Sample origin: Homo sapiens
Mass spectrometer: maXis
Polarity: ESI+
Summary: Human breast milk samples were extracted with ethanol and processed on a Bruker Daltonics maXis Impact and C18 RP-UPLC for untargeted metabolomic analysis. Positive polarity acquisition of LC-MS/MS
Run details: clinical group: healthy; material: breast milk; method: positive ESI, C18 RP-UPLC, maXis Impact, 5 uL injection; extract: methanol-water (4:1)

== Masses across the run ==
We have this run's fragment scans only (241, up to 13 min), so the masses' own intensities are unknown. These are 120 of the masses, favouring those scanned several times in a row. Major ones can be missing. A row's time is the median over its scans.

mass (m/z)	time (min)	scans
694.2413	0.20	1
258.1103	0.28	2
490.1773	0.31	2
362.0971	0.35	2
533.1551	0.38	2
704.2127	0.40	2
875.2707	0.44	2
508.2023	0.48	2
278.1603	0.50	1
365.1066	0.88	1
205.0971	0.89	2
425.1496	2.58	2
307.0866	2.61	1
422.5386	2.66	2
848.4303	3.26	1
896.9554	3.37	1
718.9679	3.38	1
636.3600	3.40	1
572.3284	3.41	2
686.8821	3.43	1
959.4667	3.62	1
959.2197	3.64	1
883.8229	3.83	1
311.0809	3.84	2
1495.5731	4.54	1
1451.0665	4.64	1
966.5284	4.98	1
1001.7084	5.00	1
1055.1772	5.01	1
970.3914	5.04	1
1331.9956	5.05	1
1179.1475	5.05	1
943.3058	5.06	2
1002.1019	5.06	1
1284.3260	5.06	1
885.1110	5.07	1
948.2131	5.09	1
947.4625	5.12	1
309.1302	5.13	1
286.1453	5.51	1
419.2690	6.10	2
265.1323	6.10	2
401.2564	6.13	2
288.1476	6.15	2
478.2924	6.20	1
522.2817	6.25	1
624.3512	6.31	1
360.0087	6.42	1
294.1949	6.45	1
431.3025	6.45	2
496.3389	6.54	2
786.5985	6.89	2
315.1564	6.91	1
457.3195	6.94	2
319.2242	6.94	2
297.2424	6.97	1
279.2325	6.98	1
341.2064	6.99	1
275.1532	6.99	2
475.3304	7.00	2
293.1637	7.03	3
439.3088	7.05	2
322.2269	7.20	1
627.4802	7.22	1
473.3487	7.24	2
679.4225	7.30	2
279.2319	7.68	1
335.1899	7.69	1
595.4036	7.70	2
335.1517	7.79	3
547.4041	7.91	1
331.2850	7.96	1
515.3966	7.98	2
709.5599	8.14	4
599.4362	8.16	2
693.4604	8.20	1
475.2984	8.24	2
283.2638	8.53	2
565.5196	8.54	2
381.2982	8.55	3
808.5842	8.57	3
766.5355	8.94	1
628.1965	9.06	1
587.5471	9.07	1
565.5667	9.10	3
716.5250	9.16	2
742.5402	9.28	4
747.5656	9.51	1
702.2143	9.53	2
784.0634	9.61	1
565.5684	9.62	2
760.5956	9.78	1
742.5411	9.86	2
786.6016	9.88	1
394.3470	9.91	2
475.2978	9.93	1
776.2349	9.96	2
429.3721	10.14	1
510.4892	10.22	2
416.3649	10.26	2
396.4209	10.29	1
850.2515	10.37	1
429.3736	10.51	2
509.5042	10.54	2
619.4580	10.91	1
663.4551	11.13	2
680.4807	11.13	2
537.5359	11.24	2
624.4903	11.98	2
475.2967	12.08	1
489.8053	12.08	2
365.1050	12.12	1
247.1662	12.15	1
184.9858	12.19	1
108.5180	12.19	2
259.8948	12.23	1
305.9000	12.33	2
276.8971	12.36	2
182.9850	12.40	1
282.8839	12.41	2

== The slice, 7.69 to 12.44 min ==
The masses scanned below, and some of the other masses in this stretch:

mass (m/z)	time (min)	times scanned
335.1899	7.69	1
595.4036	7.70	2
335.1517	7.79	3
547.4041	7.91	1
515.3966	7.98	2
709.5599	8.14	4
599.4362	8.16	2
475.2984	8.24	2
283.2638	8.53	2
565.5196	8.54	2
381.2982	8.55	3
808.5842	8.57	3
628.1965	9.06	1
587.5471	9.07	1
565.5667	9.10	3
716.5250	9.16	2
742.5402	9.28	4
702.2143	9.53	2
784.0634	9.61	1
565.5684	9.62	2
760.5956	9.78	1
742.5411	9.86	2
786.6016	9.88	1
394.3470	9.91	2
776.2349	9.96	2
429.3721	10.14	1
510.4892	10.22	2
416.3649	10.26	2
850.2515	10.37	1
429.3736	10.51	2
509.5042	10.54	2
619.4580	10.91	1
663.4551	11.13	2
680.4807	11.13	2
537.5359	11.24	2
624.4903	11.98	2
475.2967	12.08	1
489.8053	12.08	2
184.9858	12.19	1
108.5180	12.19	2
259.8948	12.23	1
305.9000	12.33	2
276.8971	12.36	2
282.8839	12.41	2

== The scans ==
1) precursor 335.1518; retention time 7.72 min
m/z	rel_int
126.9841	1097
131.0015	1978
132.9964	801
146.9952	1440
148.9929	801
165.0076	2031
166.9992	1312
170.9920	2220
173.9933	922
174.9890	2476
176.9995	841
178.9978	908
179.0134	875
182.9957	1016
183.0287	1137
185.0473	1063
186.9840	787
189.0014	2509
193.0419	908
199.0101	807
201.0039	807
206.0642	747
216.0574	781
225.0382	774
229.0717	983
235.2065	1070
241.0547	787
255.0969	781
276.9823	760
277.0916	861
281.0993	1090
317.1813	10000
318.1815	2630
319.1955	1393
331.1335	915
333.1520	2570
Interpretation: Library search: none. No formula scored well.

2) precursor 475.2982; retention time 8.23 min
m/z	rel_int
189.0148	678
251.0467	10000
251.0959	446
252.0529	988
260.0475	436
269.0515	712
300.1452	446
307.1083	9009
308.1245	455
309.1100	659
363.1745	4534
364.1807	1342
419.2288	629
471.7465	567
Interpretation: C28H44O4P+; most likely C28H43O4P as [M+H]+. No structure assigned. (p = 0.87). Likely class: Organic phosphoric acids and derivatives.
Fragment ions: m/z 251.0467 C12H12O4P+ | m/z 307.1083 C16H20O4P+

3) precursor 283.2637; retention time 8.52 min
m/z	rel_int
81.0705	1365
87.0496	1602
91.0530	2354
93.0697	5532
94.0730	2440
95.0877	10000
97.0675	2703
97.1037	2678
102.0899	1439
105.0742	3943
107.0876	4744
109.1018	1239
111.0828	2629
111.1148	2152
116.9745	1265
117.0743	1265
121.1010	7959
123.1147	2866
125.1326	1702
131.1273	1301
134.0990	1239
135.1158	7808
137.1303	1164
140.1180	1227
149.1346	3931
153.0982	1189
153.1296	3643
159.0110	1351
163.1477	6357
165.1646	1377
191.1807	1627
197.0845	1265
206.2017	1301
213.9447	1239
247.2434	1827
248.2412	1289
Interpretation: Composition C18H35O2+; not identified further. This scan alone may not settle the call. Some main peaks are unassigned, so the spectrum may be mixed.

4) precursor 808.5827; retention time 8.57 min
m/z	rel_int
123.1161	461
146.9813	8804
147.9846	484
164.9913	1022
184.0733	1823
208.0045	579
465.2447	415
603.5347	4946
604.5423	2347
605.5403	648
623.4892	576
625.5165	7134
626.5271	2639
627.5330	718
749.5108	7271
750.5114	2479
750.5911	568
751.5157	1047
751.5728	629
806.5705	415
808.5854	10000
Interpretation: Composition C44H84NNaO8P+; not identified further. (p = 0.95). Likely class: Glycerophospholipids.
Fragment ions: m/z 123.1161 C9H15+ | m/z 146.9813 C2H5NaO4P+ | m/z 749.5108 C41H75NaO8P+ (C3H9N lost) | m/z 808.5854 precursor

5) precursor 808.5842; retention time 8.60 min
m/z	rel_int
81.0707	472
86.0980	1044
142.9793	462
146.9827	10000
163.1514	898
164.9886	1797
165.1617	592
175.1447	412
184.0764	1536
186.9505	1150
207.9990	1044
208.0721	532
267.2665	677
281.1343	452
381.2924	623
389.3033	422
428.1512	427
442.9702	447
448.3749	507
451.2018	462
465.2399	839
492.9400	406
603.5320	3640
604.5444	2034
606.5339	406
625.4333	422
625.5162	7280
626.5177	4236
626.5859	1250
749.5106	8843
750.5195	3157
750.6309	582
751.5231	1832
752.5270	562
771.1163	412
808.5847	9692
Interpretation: Composition C44H84NNaO8P+; not identified further. (p = 0.95).
Fragment ions: m/z 81.0707 C6H9+ | m/z 146.9827 C2H5NaO4P+ | m/z 184.0764 C12H10NO+ | m/z 207.9990 C3H8NNaO6P+ | m/z 448.3749 C26H51NNaO3+ | m/z 465.2399 C23H39NaO6P+ | m/z 749.5106 C41H75NaO8P+ (C3H9N lost) | m/z 750.5195 C41H76NaO8P+• | m/z 751.5231 C41H77NaO8P+ (C3H7N lost) | m/z 808.5847 precursor

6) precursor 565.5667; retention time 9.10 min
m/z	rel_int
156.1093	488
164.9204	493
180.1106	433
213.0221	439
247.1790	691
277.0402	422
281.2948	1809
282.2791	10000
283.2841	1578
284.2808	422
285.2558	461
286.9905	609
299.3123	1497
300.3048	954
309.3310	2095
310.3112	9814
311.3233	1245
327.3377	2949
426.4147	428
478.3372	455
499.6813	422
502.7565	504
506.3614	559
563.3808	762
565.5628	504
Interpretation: Likely N-[2-(hexadecanoylamino)ethyl]octadecanamide, CCCCCCCCCCCCCCCCCC(=O)NCCNC(=O)CCCCCCCCCCCCCCC or a close isomer (C36H72N2O2, [M+H]+). (p = 0.74). Likely class: Fatty Acyls. This scan alone may not settle the call.
Fragment ions: m/z 281.2948 C18H37N2+ | m/z 282.2791 C18H36NO+ | m/z 310.3112 C20H40NO+ | m/z 327.3377 C20H43N2O+ | m/z 565.5628 precursor

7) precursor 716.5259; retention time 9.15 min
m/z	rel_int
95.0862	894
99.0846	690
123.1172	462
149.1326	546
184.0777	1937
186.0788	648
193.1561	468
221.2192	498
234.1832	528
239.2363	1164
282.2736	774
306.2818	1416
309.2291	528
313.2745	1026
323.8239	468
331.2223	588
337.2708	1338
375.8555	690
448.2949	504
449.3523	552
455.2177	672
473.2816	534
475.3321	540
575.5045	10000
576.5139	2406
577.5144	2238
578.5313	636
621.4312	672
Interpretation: Composition C39H75NO8P+; not identified further. (p = 0.97). Likely class: Glycerophospholipids. This scan alone may not settle the call.
Fragment ions: m/z 95.0862 C7H11+ | m/z 123.1172 C9H15+ | m/z 149.1326 C11H17+ | m/z 239.2363 C16H31O+ | m/z 313.2745 C19H37O3+ | m/z 575.5045 C37H67O4+ | m/z 576.5139 C33H71NO4P+ | m/z 621.4312 C36H62O6P+

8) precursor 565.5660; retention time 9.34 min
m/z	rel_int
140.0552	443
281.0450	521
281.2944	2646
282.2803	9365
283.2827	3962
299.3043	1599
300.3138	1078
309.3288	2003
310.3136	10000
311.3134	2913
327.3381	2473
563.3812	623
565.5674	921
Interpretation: Composition C36H73N2O2+; not identified further. This scan alone may not settle the call.

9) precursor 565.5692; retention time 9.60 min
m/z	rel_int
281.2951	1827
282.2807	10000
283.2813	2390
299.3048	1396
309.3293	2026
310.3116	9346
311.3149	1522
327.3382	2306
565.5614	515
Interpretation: Best ion formula, uncertain: C36H73N2O2+. This spectrum alone may not be enough to confirm it.

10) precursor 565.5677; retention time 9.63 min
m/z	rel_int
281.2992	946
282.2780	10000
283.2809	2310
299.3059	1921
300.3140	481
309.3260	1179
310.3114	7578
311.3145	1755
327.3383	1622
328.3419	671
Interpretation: Likely N-[2-(hexadecanoylamino)ethyl]octadecanamide, CCCCCCCCCCCCCCCCCC(=O)NCCNC(=O)CCCCCCCCCCCCCCC or a close isomer (C36H72N2O2, [M+H]+). (p = 0.73). Likely class: Fatty Acyls.
Fragment ions: m/z 282.2780 C18H36NO+ | m/z 299.3059 C18H39N2O+ | m/z 309.3260 C20H41N2+ | m/z 310.3114 C20H40NO+ | m/z 327.3383 C20H43N2O+

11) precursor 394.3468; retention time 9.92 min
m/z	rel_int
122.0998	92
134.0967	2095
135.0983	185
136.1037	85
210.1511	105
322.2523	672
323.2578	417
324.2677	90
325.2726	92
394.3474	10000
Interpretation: [M+H]+ of C28H43N; best candidate, uncertain: DODPA, CC(C)(C)CC(C)(C)c1ccc(Nc2ccc(C(C)(C)CC(C)(C)C)cc2)cc1. This scan alone may not settle the call. (p = 0.65).
Possible structures for C28H43N [M+H]+ (probability): DODPA, CC(C)(C)CC(C)(C)c1ccc(Nc2ccc(C(C)(C)CC(C)(C)C)cc2)cc1 0.65 | CCC(C)CC(C)(C)c1ccc(Nc2ccc(C(C)(C)CC(C)(C)C)cc2)cc1 0.04 | other 0.31
Fragment ions: m/z 134.0967 C9H12N+ | m/z 322.2523 C23H32N+ (C5H12 lost) | m/z 324.2677 C23H34N+ (C5H10 lost) | m/z 394.3474 precursor

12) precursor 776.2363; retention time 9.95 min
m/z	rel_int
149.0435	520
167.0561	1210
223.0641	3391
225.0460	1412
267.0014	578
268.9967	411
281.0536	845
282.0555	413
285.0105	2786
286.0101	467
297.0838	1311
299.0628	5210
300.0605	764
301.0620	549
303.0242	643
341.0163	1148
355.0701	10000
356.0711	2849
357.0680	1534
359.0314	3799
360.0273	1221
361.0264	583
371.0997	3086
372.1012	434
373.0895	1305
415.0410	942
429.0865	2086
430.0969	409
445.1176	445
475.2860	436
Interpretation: Likely siloxane background ion. (p = 0.95)

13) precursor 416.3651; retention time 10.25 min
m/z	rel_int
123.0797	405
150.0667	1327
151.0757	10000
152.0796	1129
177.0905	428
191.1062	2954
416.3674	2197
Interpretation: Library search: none. Formula candidates: C24H51NO2P+ 0.13.

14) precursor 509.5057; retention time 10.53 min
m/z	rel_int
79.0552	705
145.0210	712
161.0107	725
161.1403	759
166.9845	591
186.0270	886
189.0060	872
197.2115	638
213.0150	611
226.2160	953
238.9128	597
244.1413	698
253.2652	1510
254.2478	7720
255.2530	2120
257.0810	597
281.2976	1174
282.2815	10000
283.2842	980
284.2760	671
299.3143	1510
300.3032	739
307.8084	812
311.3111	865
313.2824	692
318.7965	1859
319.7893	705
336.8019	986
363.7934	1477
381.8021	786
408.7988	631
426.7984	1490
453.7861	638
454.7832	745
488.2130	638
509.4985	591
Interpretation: Best ion formula, uncertain: C32H65N2O2+. This scan alone may not settle the call.

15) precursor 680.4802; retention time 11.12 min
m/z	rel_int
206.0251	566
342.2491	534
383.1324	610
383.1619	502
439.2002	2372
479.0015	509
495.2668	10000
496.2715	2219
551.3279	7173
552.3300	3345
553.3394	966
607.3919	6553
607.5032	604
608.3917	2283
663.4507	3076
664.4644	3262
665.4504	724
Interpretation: Likely Tris(2,4-di-tert-butylphenyl)phosphate, CC(C)(C)c1ccc(OP(=O)(Oc2ccc(C(C)(C)C)cc2C(C)(C)C)Oc2ccc(C(C)(C)C)cc2C(C)(C)C)c(C(C)(C)C)c1 (C42H63O4P, [M+NH4]+). (p = 0.80). Likely class: Organic phosphoric acids and derivatives.
Possible structures for C42H63O4P [M+NH4]+ (probability): Tris(2,4-di-tert-butylphenyl)phosphate, CC(C)(C)c1ccc(OP(=O)(Oc2ccc(C(C)(C)C)cc2C(C)(C)C)Oc2ccc(C(C)(C)C)cc2C(C)(C)C)c(C(C)(C)C)c1 0.80 | other 0.20
Fragment ions: m/z 495.2668 C30H40O4P+ | m/z 551.3279 C34H48O4P+ | m/z 607.3919 C38H56O4P+ (C4H11N lost) | m/z 663.4507 C42H64O4P+ (NH3 lost) | m/z 664.4644 C42H65O4P+•

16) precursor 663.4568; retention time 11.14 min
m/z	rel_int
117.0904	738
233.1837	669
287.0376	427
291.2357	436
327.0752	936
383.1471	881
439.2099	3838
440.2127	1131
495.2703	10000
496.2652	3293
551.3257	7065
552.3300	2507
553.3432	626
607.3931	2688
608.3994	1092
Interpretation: Comes out with scan 15, and the two masses fit one molecule, C42H63O4P, as [M+NH4]+ there and [M+H]+ here. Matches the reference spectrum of Tris(2,4-di-tert-butylphenyl)phosphate. Formula C42H63O4P, ion [M+H]+, structure CC(C)(C)c1ccc(OP(=O)(Oc2ccc(C(C)(C)C)cc2C(C)(C)C)Oc2ccc(C(C)(C)C)cc2C(C)(C)C)c(C(C)(C)C)c1. (Organic acids and derivatives / Organic phosphoric acids and derivatives).
Fragment ions: m/z 551.3257 C34H48O4P+ | m/z 607.3931 C38H56O4P+ (C4H8 lost)

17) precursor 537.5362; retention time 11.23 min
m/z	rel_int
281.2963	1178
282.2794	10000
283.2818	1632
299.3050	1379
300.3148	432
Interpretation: Tentatively N-[2-(hexadecanoylamino)ethyl]hexadecanamide, CCCCCCCCCCCCCCCC(=O)NCCNC(=O)CCCCCCCCCCCCCCC or a related isomer (C34H68N2O2, [M+H]+). (p = 0.68). Likely class: Fatty Acyls.
Fragment ions: m/z 281.2963 C18H37N2+ | m/z 282.2794 C18H36NO+ | m/z 299.3050 C18H39N2O+

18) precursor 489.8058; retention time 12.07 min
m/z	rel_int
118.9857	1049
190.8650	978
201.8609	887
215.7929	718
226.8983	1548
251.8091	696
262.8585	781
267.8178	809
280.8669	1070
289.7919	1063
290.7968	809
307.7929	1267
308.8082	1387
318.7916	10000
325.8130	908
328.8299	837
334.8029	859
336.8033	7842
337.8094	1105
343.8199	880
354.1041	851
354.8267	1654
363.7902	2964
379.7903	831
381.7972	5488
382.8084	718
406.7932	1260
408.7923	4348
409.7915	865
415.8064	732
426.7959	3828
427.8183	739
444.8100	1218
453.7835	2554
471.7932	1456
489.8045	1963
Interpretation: Likely inorganic or metal-containing ion. (p = 0.80)

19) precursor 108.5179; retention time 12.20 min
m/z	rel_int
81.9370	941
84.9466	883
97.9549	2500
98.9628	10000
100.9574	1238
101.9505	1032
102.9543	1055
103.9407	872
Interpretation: Likely inorganic or metal-containing ion. (p = 0.80)

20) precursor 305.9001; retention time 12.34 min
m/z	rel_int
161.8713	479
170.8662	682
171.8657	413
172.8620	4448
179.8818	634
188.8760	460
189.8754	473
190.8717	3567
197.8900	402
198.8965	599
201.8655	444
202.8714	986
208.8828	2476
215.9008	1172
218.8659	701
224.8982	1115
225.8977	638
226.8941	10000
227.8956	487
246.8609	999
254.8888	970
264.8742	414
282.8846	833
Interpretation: Likely inorganic or metal-containing ion. (p = 0.80)

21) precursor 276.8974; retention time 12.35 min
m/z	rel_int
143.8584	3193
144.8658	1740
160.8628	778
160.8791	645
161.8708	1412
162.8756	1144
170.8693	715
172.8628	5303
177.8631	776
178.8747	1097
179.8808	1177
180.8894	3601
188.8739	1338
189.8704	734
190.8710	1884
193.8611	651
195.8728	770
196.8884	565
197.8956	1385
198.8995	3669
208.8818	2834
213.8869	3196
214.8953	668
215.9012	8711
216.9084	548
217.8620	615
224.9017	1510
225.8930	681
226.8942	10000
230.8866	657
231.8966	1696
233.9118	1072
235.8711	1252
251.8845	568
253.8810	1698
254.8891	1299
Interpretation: Likely inorganic or metal-containing ion. (p = 0.80)

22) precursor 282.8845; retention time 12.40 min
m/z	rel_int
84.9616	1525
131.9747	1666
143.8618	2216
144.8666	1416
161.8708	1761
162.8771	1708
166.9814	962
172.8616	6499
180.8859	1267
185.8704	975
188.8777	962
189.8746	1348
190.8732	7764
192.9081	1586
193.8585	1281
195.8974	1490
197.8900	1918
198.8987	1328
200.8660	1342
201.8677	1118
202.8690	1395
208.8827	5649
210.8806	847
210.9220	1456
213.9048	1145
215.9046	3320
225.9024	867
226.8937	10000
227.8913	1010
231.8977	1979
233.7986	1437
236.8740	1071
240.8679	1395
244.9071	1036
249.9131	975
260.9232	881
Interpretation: Likely inorganic or metal-containing ion. (p = 0.80)

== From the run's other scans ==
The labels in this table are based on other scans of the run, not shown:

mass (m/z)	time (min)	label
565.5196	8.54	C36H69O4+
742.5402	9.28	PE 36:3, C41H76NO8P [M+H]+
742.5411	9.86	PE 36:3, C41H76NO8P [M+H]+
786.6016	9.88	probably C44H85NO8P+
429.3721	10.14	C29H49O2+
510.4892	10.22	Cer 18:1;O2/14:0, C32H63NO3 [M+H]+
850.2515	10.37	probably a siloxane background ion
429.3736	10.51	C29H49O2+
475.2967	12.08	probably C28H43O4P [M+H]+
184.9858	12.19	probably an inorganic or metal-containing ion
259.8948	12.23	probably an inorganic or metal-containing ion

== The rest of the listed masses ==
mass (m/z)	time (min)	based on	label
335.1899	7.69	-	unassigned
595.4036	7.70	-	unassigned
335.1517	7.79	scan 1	unassigned
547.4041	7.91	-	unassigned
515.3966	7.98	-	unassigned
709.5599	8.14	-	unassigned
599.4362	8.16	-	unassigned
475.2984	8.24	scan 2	probably C28H43O4P [M+H]+
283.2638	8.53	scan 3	probably C18H35O2+ (the spectrum may be mixed)
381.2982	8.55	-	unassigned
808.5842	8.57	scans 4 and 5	C44H84NNaO8P+
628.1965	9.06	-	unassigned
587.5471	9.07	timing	probably [M+Na]+ of the molecule that gives 565.5667 (likely N-[2-(hexadecanoylamino)ethyl]octadecanamide or an isomer), usually a lab contaminant
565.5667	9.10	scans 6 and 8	likely N-[2-(hexadecanoylamino)ethyl]octadecanamide or an isomer, C36H72N2O2 [M+H]+, usually a lab contaminant
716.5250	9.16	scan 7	probably C39H75NO8P+
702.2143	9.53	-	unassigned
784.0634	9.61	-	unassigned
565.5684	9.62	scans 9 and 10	likely N-[2-(hexadecanoylamino)ethyl]octadecanamide or an isomer, C36H72N2O2 [M+H]+, usually a lab contaminant
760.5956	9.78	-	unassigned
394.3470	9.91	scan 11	tentatively DODPA, C28H43N [M+H]+, usually a lab contaminant
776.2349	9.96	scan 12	probably a siloxane background ion
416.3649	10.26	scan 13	unassigned
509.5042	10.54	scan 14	tentatively C32H65N2O2+
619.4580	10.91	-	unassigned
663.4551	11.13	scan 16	putatively Tris(2,4-di-tert-butylphenyl)phosphate, C42H63O4P [M+H]+, usually a lab contaminant
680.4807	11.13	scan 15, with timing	probably [M+NH4]+ of the molecule that gives 663.4551 (putatively Tris(2,4-di-tert-butylphenyl)phosphate), usually a lab contaminant
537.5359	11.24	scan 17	tentatively N-[2-(hexadecanoylamino)ethyl]hexadecanamide or an isomer, C34H68N2O2 [M+H]+, usually a lab contaminant
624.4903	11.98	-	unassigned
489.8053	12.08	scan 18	probably an inorganic or metal-containing ion
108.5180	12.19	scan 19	probably an inorganic or metal-containing ion
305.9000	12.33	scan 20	probably an inorganic or metal-containing ion
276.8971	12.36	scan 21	probably an inorganic or metal-containing ion
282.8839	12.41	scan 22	probably an inorganic or metal-containing ion

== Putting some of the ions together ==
- At 9.10 min, 2 masses probably come from one molecule, likely N-[2-(hexadecanoylamino)ethyl]octadecanamide or an isomer (C36H72N2O2), usually a lab contaminant: 565.5667 [M+H]+ and 587.5471 [M+Na]+.
- At 11.13 min, 2 masses probably come from one molecule, putatively Tris(2,4-di-tert-butylphenyl)phosphate (C42H63O4P), usually a lab contaminant: 663.4551 [M+H]+ and 680.4807 [M+NH4]+.